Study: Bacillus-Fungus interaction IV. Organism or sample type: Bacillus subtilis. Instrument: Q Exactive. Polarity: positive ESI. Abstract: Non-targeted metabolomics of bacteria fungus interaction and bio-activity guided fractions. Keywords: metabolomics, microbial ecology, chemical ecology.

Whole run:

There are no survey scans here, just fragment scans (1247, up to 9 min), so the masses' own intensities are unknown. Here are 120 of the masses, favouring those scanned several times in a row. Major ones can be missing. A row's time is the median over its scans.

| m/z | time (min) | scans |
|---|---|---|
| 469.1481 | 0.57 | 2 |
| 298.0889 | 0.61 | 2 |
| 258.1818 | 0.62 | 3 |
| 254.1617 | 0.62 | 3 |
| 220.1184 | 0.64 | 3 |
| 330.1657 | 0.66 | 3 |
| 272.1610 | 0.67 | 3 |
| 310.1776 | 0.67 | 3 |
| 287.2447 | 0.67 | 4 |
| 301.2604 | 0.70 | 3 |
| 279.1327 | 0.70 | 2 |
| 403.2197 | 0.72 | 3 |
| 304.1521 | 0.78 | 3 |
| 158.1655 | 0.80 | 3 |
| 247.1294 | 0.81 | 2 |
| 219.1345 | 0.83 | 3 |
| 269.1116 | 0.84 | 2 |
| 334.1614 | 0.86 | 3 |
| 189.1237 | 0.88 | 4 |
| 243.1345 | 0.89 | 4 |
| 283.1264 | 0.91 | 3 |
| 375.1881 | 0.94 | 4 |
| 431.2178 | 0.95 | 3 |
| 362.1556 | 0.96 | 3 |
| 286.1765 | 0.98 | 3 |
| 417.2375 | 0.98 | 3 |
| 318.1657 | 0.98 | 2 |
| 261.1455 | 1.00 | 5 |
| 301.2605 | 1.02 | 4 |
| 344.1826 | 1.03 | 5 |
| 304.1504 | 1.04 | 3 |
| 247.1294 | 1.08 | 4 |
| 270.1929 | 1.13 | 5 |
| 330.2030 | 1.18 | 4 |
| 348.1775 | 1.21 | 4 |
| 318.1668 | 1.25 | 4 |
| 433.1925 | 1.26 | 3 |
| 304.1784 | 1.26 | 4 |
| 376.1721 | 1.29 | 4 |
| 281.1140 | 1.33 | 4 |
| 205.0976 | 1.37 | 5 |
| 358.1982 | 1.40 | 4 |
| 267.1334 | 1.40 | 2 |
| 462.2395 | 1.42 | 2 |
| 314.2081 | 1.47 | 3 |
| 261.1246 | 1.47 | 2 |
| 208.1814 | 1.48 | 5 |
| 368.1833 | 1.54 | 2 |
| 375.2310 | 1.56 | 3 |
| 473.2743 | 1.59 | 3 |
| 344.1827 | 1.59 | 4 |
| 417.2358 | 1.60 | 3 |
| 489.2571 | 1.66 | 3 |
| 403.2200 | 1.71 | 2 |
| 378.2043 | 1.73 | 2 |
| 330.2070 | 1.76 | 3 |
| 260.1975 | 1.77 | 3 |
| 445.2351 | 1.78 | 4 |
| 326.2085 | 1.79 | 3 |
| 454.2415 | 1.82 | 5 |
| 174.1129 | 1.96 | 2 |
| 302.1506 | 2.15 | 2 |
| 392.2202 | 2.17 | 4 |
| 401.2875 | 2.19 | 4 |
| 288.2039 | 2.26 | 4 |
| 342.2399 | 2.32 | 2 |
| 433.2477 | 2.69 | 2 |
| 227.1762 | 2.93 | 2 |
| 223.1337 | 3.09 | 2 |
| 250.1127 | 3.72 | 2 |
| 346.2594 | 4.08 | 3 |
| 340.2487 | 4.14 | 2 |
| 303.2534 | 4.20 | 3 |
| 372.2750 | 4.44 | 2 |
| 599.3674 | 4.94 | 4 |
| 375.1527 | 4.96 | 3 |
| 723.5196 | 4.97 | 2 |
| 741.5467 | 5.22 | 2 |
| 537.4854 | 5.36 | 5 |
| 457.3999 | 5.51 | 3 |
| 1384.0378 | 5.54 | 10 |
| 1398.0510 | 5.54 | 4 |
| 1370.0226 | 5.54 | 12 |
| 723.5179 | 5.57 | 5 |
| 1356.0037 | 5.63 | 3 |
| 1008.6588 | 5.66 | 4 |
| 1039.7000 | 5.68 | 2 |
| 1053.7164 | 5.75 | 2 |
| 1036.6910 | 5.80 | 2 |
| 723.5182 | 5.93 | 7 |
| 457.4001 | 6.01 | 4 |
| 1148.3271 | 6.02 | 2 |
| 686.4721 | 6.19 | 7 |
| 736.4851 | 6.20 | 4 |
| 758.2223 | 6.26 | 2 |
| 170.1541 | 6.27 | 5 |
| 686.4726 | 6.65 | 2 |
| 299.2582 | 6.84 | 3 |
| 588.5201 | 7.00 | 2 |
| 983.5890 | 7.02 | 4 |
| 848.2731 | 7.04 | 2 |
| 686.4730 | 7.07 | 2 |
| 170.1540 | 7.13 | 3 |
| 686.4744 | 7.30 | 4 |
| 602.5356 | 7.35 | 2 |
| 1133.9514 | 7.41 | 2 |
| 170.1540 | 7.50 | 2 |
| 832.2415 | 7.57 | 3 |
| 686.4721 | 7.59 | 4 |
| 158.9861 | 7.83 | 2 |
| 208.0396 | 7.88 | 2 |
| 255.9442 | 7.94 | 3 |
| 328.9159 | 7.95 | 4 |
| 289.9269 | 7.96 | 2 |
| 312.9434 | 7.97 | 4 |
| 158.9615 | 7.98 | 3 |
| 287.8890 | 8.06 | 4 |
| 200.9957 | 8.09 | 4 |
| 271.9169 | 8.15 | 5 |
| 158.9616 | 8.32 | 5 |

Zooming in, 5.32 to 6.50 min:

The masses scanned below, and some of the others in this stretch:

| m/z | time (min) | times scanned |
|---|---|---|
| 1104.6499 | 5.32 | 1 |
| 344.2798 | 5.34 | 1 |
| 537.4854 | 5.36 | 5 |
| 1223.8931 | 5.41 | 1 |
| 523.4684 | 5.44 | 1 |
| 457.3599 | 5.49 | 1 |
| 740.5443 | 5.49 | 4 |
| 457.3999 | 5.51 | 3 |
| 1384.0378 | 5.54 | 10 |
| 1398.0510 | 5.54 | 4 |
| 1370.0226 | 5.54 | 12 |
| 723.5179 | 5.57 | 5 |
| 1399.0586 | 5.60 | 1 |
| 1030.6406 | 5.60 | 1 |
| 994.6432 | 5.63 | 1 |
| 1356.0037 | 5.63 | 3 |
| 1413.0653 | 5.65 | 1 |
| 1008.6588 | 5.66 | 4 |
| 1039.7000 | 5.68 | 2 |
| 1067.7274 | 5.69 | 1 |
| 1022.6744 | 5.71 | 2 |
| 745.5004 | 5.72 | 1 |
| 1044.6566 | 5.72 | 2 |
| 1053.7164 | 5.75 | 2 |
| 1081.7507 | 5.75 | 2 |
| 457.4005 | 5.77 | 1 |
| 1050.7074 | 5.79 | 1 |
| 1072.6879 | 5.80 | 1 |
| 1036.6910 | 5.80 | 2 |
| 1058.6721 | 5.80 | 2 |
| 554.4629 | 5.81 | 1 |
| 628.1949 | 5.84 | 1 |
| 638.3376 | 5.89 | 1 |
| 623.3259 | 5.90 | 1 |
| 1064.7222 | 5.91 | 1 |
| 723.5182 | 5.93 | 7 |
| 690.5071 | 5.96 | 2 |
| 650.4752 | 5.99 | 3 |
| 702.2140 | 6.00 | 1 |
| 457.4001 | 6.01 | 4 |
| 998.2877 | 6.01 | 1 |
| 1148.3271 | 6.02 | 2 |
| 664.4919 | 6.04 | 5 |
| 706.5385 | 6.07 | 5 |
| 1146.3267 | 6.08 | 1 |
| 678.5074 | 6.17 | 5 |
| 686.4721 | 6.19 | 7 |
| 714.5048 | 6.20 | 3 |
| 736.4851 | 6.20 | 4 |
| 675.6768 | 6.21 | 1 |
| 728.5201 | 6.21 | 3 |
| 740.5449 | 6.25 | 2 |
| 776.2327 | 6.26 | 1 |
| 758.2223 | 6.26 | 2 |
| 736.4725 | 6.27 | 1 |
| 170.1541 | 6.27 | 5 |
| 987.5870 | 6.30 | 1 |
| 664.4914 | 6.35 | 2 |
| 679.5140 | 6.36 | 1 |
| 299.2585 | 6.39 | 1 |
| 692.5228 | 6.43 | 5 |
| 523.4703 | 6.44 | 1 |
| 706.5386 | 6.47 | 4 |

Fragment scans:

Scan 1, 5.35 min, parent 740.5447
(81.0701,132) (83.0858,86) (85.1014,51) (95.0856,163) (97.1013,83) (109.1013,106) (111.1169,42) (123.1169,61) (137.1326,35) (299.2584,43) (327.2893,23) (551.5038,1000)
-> phosphatidylglycerol (or its isomer BMP); PG 32:0; C38H75O10P; [M+NH4]+. Sum composition; the individual chains are not resolved.
Peak assignments: m/z 81.0701 C6H9+; m/z 83.0858 C6H11+; m/z 85.1014 C6H13+; m/z 95.0856 C7H11+; m/z 97.1013 C7H13+; m/z 109.1013 C8H13+; m/z 111.1169 C8H15+; m/z 123.1169 C9H15+; m/z 299.2584 C18H35O3+; m/z 551.5038 C35H67O4+

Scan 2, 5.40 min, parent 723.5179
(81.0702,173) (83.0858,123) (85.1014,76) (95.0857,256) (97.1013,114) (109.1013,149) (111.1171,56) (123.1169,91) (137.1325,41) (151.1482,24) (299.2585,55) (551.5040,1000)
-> Likely formula C38H75O10P ([M+H]+, ion C38H76O10P+). (p = 0.98). Class: Glycerophospholipids.
Peak assignments: m/z 81.0702 C6H9+; m/z 83.0858 C6H11+; m/z 85.1014 C6H13+; m/z 95.0857 C7H11+; m/z 97.1013 C7H13+; m/z 109.1013 C8H13+; m/z 111.1171 C8H15+; m/z 123.1169 C9H15+; m/z 137.1325 C10H17+; m/z 299.2585 C18H35O3+; m/z 551.5040 C35H67O4+

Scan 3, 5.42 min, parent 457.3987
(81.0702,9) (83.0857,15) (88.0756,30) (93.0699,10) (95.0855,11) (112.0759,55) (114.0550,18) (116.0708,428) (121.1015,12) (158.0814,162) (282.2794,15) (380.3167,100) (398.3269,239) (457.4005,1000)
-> The ion is C26H53N2O4+. (p = 0.99).
Peak assignments: m/z 88.0756 C4H10NO+; m/z 112.0759 C6H10NO+; m/z 114.0550 C5H8NO2+; m/z 116.0708 C5H10NO2+; m/z 158.0814 C7H12NO3+; m/z 380.3167 C23H42NO3+; m/z 398.3269 C23H44NO4+ (loss of C3H9N); m/z 457.4005 C26H53N2O4+ precursor

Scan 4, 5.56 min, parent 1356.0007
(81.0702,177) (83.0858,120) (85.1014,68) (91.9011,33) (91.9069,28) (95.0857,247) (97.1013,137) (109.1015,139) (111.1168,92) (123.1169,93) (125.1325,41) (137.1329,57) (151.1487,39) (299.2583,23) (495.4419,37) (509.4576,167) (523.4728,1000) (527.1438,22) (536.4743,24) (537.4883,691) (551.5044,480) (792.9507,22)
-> The ion is C72H145N2O16P2+. This ion alone may not settle the call. Much of the strong signal is not assigned to this ion.

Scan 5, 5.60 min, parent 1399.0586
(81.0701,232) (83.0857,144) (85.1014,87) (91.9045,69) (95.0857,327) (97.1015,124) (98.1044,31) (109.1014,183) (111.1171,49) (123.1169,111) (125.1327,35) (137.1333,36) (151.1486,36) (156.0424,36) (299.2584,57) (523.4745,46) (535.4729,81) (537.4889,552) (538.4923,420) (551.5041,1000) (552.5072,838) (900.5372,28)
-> By mass alone: 123.1169 C9H15+, 109.1014 C8H13+, 97.1015 C7H13+, 95.0857 C7H11+, 85.1014 C6H13+, 83.0857 C6H11+, 81.0701 C6H9+.

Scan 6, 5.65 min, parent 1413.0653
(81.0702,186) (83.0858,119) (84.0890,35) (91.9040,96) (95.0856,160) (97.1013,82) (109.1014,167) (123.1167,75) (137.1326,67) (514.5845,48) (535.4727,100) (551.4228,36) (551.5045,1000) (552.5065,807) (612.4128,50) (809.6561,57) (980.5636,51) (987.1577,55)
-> The ion is C76H152NO17P2+. Much of the strong signal is not assigned to this ion.

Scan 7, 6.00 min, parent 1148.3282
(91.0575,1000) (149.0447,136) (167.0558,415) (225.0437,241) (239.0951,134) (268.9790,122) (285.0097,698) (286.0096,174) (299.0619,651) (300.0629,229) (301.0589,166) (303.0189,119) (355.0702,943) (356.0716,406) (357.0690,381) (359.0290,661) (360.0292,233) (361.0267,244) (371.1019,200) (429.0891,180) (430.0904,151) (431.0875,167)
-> Likely siloxane background ion. (p = 0.95)

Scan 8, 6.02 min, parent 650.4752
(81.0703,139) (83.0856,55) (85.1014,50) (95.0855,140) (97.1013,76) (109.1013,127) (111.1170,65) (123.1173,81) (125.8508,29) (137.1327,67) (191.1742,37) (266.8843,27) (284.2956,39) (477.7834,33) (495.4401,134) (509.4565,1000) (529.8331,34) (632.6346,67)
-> Fragments are those of a phosphatidylethanolamine. Mass fits PE 29:0, C34H68NO8P, as [M+H]+.
Peak assignments: m/z 81.0703 C6H9+; m/z 83.0856 C6H11+; m/z 85.1014 C6H13+; m/z 95.0855 C7H11+; m/z 97.1013 C7H13+; m/z 109.1013 C8H13+; m/z 111.1170 C8H15+; m/z 123.1173 C9H15+; m/z 137.1327 C10H17+; m/z 495.4401 C31H59O4+; m/z 509.4565 C32H61O4+

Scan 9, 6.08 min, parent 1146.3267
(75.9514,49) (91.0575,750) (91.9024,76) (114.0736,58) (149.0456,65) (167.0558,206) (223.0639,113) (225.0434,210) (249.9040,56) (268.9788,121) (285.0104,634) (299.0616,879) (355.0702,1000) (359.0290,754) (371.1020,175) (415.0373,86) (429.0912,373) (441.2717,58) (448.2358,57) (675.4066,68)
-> Likely siloxane background ion. (p = 0.95)

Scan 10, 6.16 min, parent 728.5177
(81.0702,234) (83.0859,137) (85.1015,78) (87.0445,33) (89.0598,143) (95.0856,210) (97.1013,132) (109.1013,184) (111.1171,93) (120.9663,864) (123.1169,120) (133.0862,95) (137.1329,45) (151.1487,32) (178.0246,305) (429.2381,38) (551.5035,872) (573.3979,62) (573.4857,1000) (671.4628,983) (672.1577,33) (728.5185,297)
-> Likely formula C38H76NO8P ([M+Na]+, ion C38H76NNaO8P+). (p = 0.96). Class: Glycerophospholipids.
Structure candidates for C38H76NO8P [M+Na]+, most likely first: PE-NMe(16:0/16:0), CCCCCCCCCCCCCCCC(=O)OCC(COP(=O)(O)OCCNC)OC(=O)CCCCCCCCCCCCCCC: 0.07; CCCCCCCCCCCCCCCCC(=O)OCC(COP(=O)(O)OCCNC)OC(=O)CCCCCCCCCCCCCC (in silico): 0.06; CCCCCCCCCCCCCCCCC(=O)OC(COC(=O)CCCCCCCCCCCCCC)COP(=O)(O)OCCNC (in silico): 0.03; PE-NMe(18:0/14:0), CCCCCCCCCCCCCCCCCC(=O)OCC(COP(=O)(O)OCCNC)OC(=O)CCCCCCCCCCCCC: 0.03; not listed: 0.81
Peak assignments: m/z 81.0702 C6H9+; m/z 83.0859 C6H11+; m/z 85.1015 C6H13+; m/z 95.0856 C7H11+; m/z 97.1013 C7H13+; m/z 109.1013 C8H13+; m/z 111.1171 C8H15+; m/z 123.1169 C9H15+; m/z 137.1329 C10H17+; m/z 178.0246 C3H10NNaO4P+; m/z 671.4628 C35H69NaO8P+ (loss of C3H7N); m/z 728.5185 C38H76NNaO8P+ precursor

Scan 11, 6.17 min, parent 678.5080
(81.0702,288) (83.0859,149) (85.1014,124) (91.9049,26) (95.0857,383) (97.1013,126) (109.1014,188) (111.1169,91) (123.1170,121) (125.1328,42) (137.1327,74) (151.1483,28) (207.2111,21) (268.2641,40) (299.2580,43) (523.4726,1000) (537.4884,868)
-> PE 31:0, C36H72NO8P, [M+H]+; phosphatidylethanolamine by its class-specific fragments.
Peak assignments: m/z 81.0702 C6H9+; m/z 83.0859 C6H11+; m/z 85.1014 C6H13+; m/z 95.0857 C7H11+; m/z 97.1013 C7H13+; m/z 109.1014 C8H13+; m/z 111.1169 C8H15+; m/z 123.1170 C9H15+; m/z 125.1328 C9H17+; m/z 137.1327 C10H17+; m/z 268.2641 C17H34NO+; m/z 299.2580 C18H35O3+; m/z 523.4726 C33H63O4+; m/z 537.4884 C34H65O4+

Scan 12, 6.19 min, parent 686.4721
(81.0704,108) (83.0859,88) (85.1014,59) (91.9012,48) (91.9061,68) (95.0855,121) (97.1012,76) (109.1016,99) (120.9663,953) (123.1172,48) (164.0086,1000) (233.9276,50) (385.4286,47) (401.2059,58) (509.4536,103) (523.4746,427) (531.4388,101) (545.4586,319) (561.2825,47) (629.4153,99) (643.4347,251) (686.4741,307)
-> Likely formula C35H70NO8P ([M+Na]+, ion C35H70NNaO8P+). (p = 0.93). Class: Glycerophospholipids.
Peak assignments: m/z 81.0704 C6H9+; m/z 83.0859 C6H11+; m/z 85.1014 C6H13+; m/z 95.0855 C7H11+; m/z 97.1012 C7H13+; m/z 109.1016 C8H13+; m/z 123.1172 C9H15+; m/z 164.0086 C2H8NNaO4P+; m/z 401.2059 C18H35NaO6P+; m/z 509.4536 C30H62NaO4+; m/z 523.4746 C33H63O4+; m/z 629.4153 C32H63NaO8P+ (loss of C3H7N); m/z 643.4347 C33H65NaO8P+ (loss of C2H5N); m/z 686.4741 C35H70NNaO8P+ precursor

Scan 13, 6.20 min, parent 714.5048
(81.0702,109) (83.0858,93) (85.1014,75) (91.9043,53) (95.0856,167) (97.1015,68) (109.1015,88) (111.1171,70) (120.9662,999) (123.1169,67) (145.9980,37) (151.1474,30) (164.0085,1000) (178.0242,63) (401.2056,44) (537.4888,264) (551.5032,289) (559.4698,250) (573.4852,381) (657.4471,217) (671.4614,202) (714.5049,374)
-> Likely formula C37H74NO8P ([M+Na]+, ion C37H74NNaO8P+). (p = 0.95). Class: Glycerophospholipids.
Peak assignments: m/z 81.0702 C6H9+; m/z 83.0858 C6H11+; m/z 85.1014 C6H13+; m/z 95.0856 C7H11+; m/z 97.1015 C7H13+; m/z 109.1015 C8H13+; m/z 111.1171 C8H15+; m/z 123.1169 C9H15+; m/z 164.0085 C2H8NNaO4P+; m/z 178.0242 C3H10NNaO4P+; m/z 401.2056 C18H35NaO6P+; m/z 559.4698 C34H64NaO4+; m/z 573.4852 C35H66NaO4+; m/z 657.4471 C34H67NaO8P+ (loss of C3H7N); m/z 671.4614 C35H69NaO8P+ (loss of C2H5N); m/z 714.5049 C37H74NNaO8P+ precursor

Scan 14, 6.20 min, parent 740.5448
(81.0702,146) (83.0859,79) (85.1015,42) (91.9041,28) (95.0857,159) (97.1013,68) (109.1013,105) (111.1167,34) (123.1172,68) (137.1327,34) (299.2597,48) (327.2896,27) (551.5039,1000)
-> phosphatidylglycerol (or its isomer BMP); PG 32:0; C38H75O10P; [M+NH4]+. Only the total of carbons and double bonds is known.
Peak assignments: m/z 81.0702 C6H9+; m/z 83.0859 C6H11+; m/z 85.1015 C6H13+; m/z 95.0857 C7H11+; m/z 97.1013 C7H13+; m/z 109.1013 C8H13+; m/z 123.1172 C9H15+; m/z 299.2597 C18H35O3+; m/z 551.5039 C35H67O4+

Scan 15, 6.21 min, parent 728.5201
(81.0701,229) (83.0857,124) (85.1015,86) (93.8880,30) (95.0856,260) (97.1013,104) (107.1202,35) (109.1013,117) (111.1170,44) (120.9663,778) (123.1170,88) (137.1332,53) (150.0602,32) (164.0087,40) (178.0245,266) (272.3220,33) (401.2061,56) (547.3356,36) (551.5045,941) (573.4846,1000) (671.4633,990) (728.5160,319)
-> Likely formula C38H76NO8P ([M+Na]+, ion C38H76NNaO8P+). (p = 0.97). Class: Glycerophospholipids.
Structure candidates for C38H76NO8P [M+Na]+, most likely first: PE-NMe(16:0/16:0), CCCCCCCCCCCCCCCC(=O)OCC(COP(=O)(O)OCCNC)OC(=O)CCCCCCCCCCCCCCC: 0.07; CCCCCCCCCCCCCCCCC(=O)OCC(COP(=O)(O)OCCNC)OC(=O)CCCCCCCCCCCCCC (in silico): 0.06; CCCCCCCCCCCCCCCCC(=O)OC(COC(=O)CCCCCCCCCCCCCC)COP(=O)(O)OCCNC (in silico): 0.03; PE-NMe(18:0/14:0), CCCCCCCCCCCCCCCCCC(=O)OCC(COP(=O)(O)OCCNC)OC(=O)CCCCCCCCCCCCC: 0.03; not listed: 0.81
Peak assignments: m/z 81.0701 C6H9+; m/z 83.0857 C6H11+; m/z 85.1015 C6H13+; m/z 95.0856 C7H11+; m/z 97.1013 C7H13+; m/z 109.1013 C8H13+; m/z 111.1170 C8H15+; m/z 123.1170 C9H15+; m/z 137.1332 C10H17+; m/z 164.0087 C2H8NNaO4P+; m/z 178.0245 C3H10NNaO4P+; m/z 401.2061 C18H35NaO6P+; m/z 573.4846 C35H66NaO4+; m/z 671.4633 C35H69NaO8P+ (loss of C3H7N); m/z 728.5160 C38H76NNaO8P+ precursor

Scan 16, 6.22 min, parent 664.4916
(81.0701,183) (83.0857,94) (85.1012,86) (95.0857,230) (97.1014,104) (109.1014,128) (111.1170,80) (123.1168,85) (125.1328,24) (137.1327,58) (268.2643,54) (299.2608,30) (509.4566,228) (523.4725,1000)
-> Fragments are those of a phosphatidylethanolamine. Mass fits PE 30:0, C35H70NO8P, as [M+H]+.
Peak assignments: m/z 81.0701 C6H9+; m/z 83.0857 C6H11+; m/z 85.1012 C6H13+; m/z 95.0857 C7H11+; m/z 97.1014 C7H13+; m/z 109.1014 C8H13+; m/z 111.1170 C8H15+; m/z 123.1168 C9H15+; m/z 137.1327 C10H17+; m/z 268.2643 C17H34NO+; m/z 509.4566 C32H61O4+; m/z 523.4725 C33H63O4+

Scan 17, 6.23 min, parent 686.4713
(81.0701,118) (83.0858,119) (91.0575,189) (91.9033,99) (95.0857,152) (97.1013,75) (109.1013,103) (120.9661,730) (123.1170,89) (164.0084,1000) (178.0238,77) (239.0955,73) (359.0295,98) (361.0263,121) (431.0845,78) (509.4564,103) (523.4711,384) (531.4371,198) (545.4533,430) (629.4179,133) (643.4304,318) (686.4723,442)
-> Likely formula C35H70NO8P ([M+Na]+, ion C35H70NNaO8P+). (p = 0.97). Class: Glycerophospholipids.
Structure candidates for C35H70NO8P [M+Na]+, most likely first: CCCCCCCCCCCCCCC(=O)OCC(COP(=O)(O)OCCNC)OC(=O)CCCCCCCCCCCCC: 0.09; CCCCCCCCCCCCCCC(=O)OC(COC(=O)CCCCCCCCCCCCC)COP(=O)(O)OCCNC: 0.08; not listed: 0.83
Peak assignments: m/z 81.0701 C6H9+; m/z 83.0858 C6H11+; m/z 95.0857 C7H11+; m/z 97.1013 C7H13+; m/z 109.1013 C8H13+; m/z 123.1170 C9H15+; m/z 164.0084 C2H8NNaO4P+; m/z 178.0238 C3H10NNaO4P+; m/z 531.4371 C32H60NaO4+; m/z 545.4533 C33H62NaO4+; m/z 629.4179 C32H63NaO8P+ (loss of C3H7N); m/z 643.4304 C33H65NaO8P+ (loss of C2H5N); m/z 686.4723 C35H70NNaO8P+ precursor

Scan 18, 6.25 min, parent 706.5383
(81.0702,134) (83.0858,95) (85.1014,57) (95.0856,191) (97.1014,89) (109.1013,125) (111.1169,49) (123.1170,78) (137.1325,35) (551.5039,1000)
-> The ion is C38H77NO8P+. (p = 1.00). Class: Glycerophospholipids.
Peak assignments: m/z 81.0702 C6H9+; m/z 83.0858 C6H11+; m/z 85.1014 C6H13+; m/z 95.0856 C7H11+; m/z 97.1014 C7H13+; m/z 109.1013 C8H13+; m/z 111.1169 C8H15+; m/z 123.1170 C9H15+; m/z 551.5039 C35H67O4+

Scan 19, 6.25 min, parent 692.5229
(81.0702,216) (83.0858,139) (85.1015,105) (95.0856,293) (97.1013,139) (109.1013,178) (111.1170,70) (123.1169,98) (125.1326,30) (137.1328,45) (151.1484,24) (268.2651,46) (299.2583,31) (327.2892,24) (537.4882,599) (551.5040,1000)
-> Level 3: PE 32:0 | C37H74NO8P | [M+H]+.
Peak assignments: m/z 81.0702 C6H9+; m/z 83.0858 C6H11+; m/z 85.1015 C6H13+; m/z 95.0856 C7H11+; m/z 97.1013 C7H13+; m/z 109.1013 C8H13+; m/z 111.1170 C8H15+; m/z 123.1169 C9H15+; m/z 137.1328 C10H17+; m/z 268.2651 C17H34NO+; m/z 537.4882 C34H65O4+; m/z 551.5040 C35H67O4+

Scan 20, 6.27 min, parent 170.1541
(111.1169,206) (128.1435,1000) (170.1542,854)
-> Likely formula C10H19NO ([M+H]+, ion C10H20NO+). (p = 0.92).
Peak assignments: m/z 111.1169 C8H15+ (loss of C2H5NO); m/z 128.1435 C8H18N+ (loss of C2H2O); m/z 170.1542 C10H20NO+ precursor

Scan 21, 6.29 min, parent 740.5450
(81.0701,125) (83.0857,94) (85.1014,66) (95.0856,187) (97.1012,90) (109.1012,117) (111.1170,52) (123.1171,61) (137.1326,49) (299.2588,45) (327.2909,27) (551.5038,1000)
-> Fragments are those of a phosphatidylglycerol (or its isomer BMP). Mass fits PG 32:0, C38H75O10P, as [M+NH4]+. Only the total of carbons and double bonds is known.
Peak assignments: m/z 81.0701 C6H9+; m/z 83.0857 C6H11+; m/z 85.1014 C6H13+; m/z 95.0856 C7H11+; m/z 97.1012 C7H13+; m/z 109.1012 C8H13+; m/z 111.1170 C8H15+; m/z 123.1171 C9H15+; m/z 137.1326 C10H17+; m/z 299.2588 C18H35O3+; m/z 551.5038 C35H67O4+

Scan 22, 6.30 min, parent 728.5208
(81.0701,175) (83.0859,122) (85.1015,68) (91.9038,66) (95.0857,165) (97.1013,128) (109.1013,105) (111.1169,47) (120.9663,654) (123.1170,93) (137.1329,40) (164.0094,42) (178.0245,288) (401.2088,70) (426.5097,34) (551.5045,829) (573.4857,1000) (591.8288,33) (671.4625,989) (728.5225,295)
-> Likely formula C38H76NO8P ([M+Na]+, ion C38H76NNaO8P+). (p = 0.97). Class: Glycerophospholipids.
Structure candidates for C38H76NO8P [M+Na]+, most likely first: PE-NMe(16:0/16:0), CCCCCCCCCCCCCCCC(=O)OCC(COP(=O)(O)OCCNC)OC(=O)CCCCCCCCCCCCCCC: 0.07; CCCCCCCCCCCCCCCCC(=O)OCC(COP(=O)(O)OCCNC)OC(=O)CCCCCCCCCCCCCC (in silico): 0.06; CCCCCCCCCCCCCCCCC(=O)OC(COC(=O)CCCCCCCCCCCCCC)COP(=O)(O)OCCNC (in silico): 0.03; PE-NMe(18:0/14:0), CCCCCCCCCCCCCCCCCC(=O)OCC(COP(=O)(O)OCCNC)OC(=O)CCCCCCCCCCCCC: 0.03; not listed: 0.81
Peak assignments: m/z 81.0701 C6H9+; m/z 83.0859 C6H11+; m/z 85.1015 C6H13+; m/z 95.0857 C7H11+; m/z 97.1013 C7H13+; m/z 109.1013 C8H13+; m/z 111.1169 C8H15+; m/z 123.1170 C9H15+; m/z 137.1329 C10H17+; m/z 164.0094 C2H8NNaO4P+; m/z 178.0245 C3H10NNaO4P+; m/z 401.2088 C18H35NaO6P+; m/z 671.4625 C35H69NaO8P+ (loss of C3H7N); m/z 728.5225 C38H76NNaO8P+ precursor

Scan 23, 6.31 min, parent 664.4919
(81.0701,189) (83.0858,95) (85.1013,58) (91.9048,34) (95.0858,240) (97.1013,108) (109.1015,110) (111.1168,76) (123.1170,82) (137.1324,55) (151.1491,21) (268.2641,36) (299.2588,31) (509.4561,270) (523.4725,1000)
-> [M+H]+ of PE 30:0, C35H70NO8P (rule-based lipid annotation).
Peak assignments: m/z 81.0701 C6H9+; m/z 83.0858 C6H11+; m/z 85.1013 C6H13+; m/z 95.0858 C7H11+; m/z 97.1013 C7H13+; m/z 109.1015 C8H13+; m/z 111.1168 C8H15+; m/z 123.1170 C9H15+; m/z 137.1324 C10H17+; m/z 509.4561 C32H61O4+; m/z 523.4725 C33H63O4+

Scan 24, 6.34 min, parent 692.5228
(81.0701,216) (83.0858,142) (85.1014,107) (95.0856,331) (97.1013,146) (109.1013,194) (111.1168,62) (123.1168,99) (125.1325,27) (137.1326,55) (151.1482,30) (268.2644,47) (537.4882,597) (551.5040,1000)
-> Lipid: PE 32:0 (C37H74NO8P, [M+H]+).
Peak assignments: m/z 81.0701 C6H9+; m/z 83.0858 C6H11+; m/z 85.1014 C6H13+; m/z 95.0856 C7H11+; m/z 97.1013 C7H13+; m/z 109.1013 C8H13+; m/z 111.1168 C8H15+; m/z 123.1168 C9H15+; m/z 137.1326 C10H17+; m/z 268.2644 C17H34NO+; m/z 537.4882 C34H65O4+; m/z 551.5040 C35H67O4+

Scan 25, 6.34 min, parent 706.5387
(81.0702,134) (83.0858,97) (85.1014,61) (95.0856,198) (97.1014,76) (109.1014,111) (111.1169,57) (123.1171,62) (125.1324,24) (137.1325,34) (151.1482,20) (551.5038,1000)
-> The ion is C38H77NO8P+. (p = 1.00). Class: Glycerophospholipids.
Peak assignments: m/z 81.0702 C6H9+; m/z 83.0858 C6H11+; m/z 85.1014 C6H13+; m/z 95.0856 C7H11+; m/z 97.1014 C7H13+; m/z 109.1014 C8H13+; m/z 111.1169 C8H15+; m/z 123.1171 C9H15+; m/z 551.5038 C35H67O4+

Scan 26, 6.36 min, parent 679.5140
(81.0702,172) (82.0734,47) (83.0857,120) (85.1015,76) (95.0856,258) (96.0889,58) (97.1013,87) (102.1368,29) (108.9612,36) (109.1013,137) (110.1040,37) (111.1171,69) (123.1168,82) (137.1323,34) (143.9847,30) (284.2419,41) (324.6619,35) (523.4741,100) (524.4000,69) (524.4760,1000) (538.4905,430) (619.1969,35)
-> The ion is C36H73NO8P+. (p = 0.92) Class: Glycerophospholipids. The selected precursor is its M+1 isotope peak.

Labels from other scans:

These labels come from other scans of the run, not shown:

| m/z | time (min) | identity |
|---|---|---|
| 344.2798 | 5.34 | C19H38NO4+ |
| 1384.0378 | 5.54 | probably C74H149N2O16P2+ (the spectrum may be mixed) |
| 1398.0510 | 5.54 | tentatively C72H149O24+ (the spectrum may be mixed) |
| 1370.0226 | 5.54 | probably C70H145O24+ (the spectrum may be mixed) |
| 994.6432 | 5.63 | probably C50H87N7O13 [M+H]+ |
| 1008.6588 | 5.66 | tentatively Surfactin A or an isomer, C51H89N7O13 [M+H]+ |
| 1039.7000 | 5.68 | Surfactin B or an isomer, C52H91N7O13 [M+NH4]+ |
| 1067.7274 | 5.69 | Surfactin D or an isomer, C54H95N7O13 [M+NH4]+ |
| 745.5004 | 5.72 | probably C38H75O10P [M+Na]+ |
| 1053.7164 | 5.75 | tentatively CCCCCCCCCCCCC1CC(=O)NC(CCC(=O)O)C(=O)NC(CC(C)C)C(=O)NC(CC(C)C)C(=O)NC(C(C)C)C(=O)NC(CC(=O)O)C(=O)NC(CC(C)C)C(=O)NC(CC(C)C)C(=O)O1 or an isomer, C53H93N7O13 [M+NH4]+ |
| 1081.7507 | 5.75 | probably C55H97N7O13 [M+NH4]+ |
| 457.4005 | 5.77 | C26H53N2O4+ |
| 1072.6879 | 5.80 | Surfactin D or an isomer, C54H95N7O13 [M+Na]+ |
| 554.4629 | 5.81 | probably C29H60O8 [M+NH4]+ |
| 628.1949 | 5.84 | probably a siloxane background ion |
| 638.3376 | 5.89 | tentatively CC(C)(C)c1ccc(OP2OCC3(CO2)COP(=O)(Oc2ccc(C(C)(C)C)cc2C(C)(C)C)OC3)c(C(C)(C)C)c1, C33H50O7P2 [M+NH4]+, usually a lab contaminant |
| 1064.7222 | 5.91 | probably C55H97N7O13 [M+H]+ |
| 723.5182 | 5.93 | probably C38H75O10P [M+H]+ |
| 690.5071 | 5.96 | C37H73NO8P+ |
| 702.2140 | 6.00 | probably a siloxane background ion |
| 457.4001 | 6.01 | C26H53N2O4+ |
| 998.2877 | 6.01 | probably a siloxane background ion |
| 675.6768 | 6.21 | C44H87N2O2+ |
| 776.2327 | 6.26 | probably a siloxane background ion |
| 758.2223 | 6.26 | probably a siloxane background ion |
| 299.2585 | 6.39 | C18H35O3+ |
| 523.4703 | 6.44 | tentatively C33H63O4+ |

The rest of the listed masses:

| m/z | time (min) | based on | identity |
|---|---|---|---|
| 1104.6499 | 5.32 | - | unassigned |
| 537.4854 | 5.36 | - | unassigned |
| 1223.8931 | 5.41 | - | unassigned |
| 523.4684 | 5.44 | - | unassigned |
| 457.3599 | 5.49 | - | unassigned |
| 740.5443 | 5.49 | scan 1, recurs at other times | PG 32:0 or its isomer BMP, C38H75O10P [M+NH4]+ (perhaps background, or a peak's tail) |
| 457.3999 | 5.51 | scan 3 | C26H53N2O4+ |
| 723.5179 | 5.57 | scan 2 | probably C38H75O10P [M+H]+ |
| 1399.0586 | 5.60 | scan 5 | unassigned |
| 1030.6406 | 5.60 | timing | probably [M+Na]+ of the molecule that gives 1008.6588 (tentatively Surfactin A or an isomer) |
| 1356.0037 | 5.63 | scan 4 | probably C72H145N2O16P2+ (the spectrum may be mixed) |
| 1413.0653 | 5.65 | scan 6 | probably C76H152NO17P2+ (the spectrum may be mixed) |
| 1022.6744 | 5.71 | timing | probably [M+H]+ of the molecule that gives 1039.7000 (Surfactin B or an isomer) |
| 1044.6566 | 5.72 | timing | probably [M+Na]+ of the molecule that gives 1039.7000 (Surfactin B or an isomer) |
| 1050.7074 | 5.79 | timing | probably [M+H]+ of the molecule that gives 1072.6879 (Surfactin D or an isomer) |
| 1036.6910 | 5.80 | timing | probably [M+H]+ of the molecule that gives 1053.7164 (C53H93N7O13) |
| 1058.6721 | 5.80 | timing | probably [M+Na]+ of the molecule that gives 1053.7164 (C53H93N7O13) |
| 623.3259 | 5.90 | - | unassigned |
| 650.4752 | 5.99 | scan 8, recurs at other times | PE 29:0, C34H68NO8P [M+H]+ (perhaps background, or a peak's tail) |
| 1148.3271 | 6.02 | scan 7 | probably a siloxane background ion |
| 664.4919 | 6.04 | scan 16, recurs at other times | PE 30:0, C35H70NO8P [M+H]+ (perhaps background, or a peak's tail) |
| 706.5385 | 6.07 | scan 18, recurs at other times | C38H77NO8P+ (perhaps background, or a peak's tail) |
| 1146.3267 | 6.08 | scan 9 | probably a siloxane background ion |
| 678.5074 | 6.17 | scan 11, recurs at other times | PE 31:0, C36H72NO8P [M+H]+ (perhaps background, or a peak's tail) |
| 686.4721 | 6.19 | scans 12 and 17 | probably C35H70NO8P [M+Na]+ |
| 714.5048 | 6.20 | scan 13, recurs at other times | probably C37H74NO8P [M+Na]+ (perhaps background, or a peak's tail) |
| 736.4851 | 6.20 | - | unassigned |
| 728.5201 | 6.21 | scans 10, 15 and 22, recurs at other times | probably C38H76NO8P [M+Na]+ (perhaps background, or a peak's tail) |
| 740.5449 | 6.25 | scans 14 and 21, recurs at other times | PG 32:0 or its isomer BMP, C38H75O10P [M+NH4]+ (perhaps background, or a peak's tail) |
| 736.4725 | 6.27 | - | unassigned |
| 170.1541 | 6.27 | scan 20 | probably C10H19NO [M+H]+ |
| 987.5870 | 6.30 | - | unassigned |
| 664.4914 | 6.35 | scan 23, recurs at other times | PE 30:0, C35H70NO8P [M+H]+ (perhaps background, or a peak's tail) |
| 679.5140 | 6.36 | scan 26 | perhaps an isotope peak of C36H73NO8P+ |
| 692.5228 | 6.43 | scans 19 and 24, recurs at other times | PE 32:0, C37H74NO8P [M+H]+ (perhaps background, or a peak's tail) |
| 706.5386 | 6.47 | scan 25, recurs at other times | C38H77NO8P+ (perhaps background, or a peak's tail) |

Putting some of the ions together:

- At 5.66 min, 2 masses probably come from one molecule, tentatively Surfactin A or an isomer (C51H89N7O13): 1008.6588 [M+H]+ and 1030.6406 [M+Na]+.
- At 5.68 min, 3 masses probably come from one molecule, Surfactin B or an isomer (C52H91N7O13): 1039.7000 [M+NH4]+, 1022.6744 [M+H]+ and 1044.6566 [M+Na]+.
- At 5.75 min, 3 masses probably come from one molecule, tentatively CCCCCCCCCCCCC1CC(=O)NC(CCC(=O)O)C(=O)NC(CC(C)C)C(=O)NC(CC(C)C)C(=O)NC(C(C)C)C(=O)NC(CC(=O)O)C(=O)NC(CC(C)C)C(=O)NC(CC(C)C)C(=O)O1 or an isomer (C53H93N7O13): 1053.7164 [M+NH4]+, 1036.6910 [M+H]+ and 1058.6721 [M+Na]+.
- At 5.80 min, 2 masses probably come from one molecule, Surfactin D or an isomer (C54H95N7O13): 1072.6879 [M+Na]+ and 1050.7074 [M+H]+.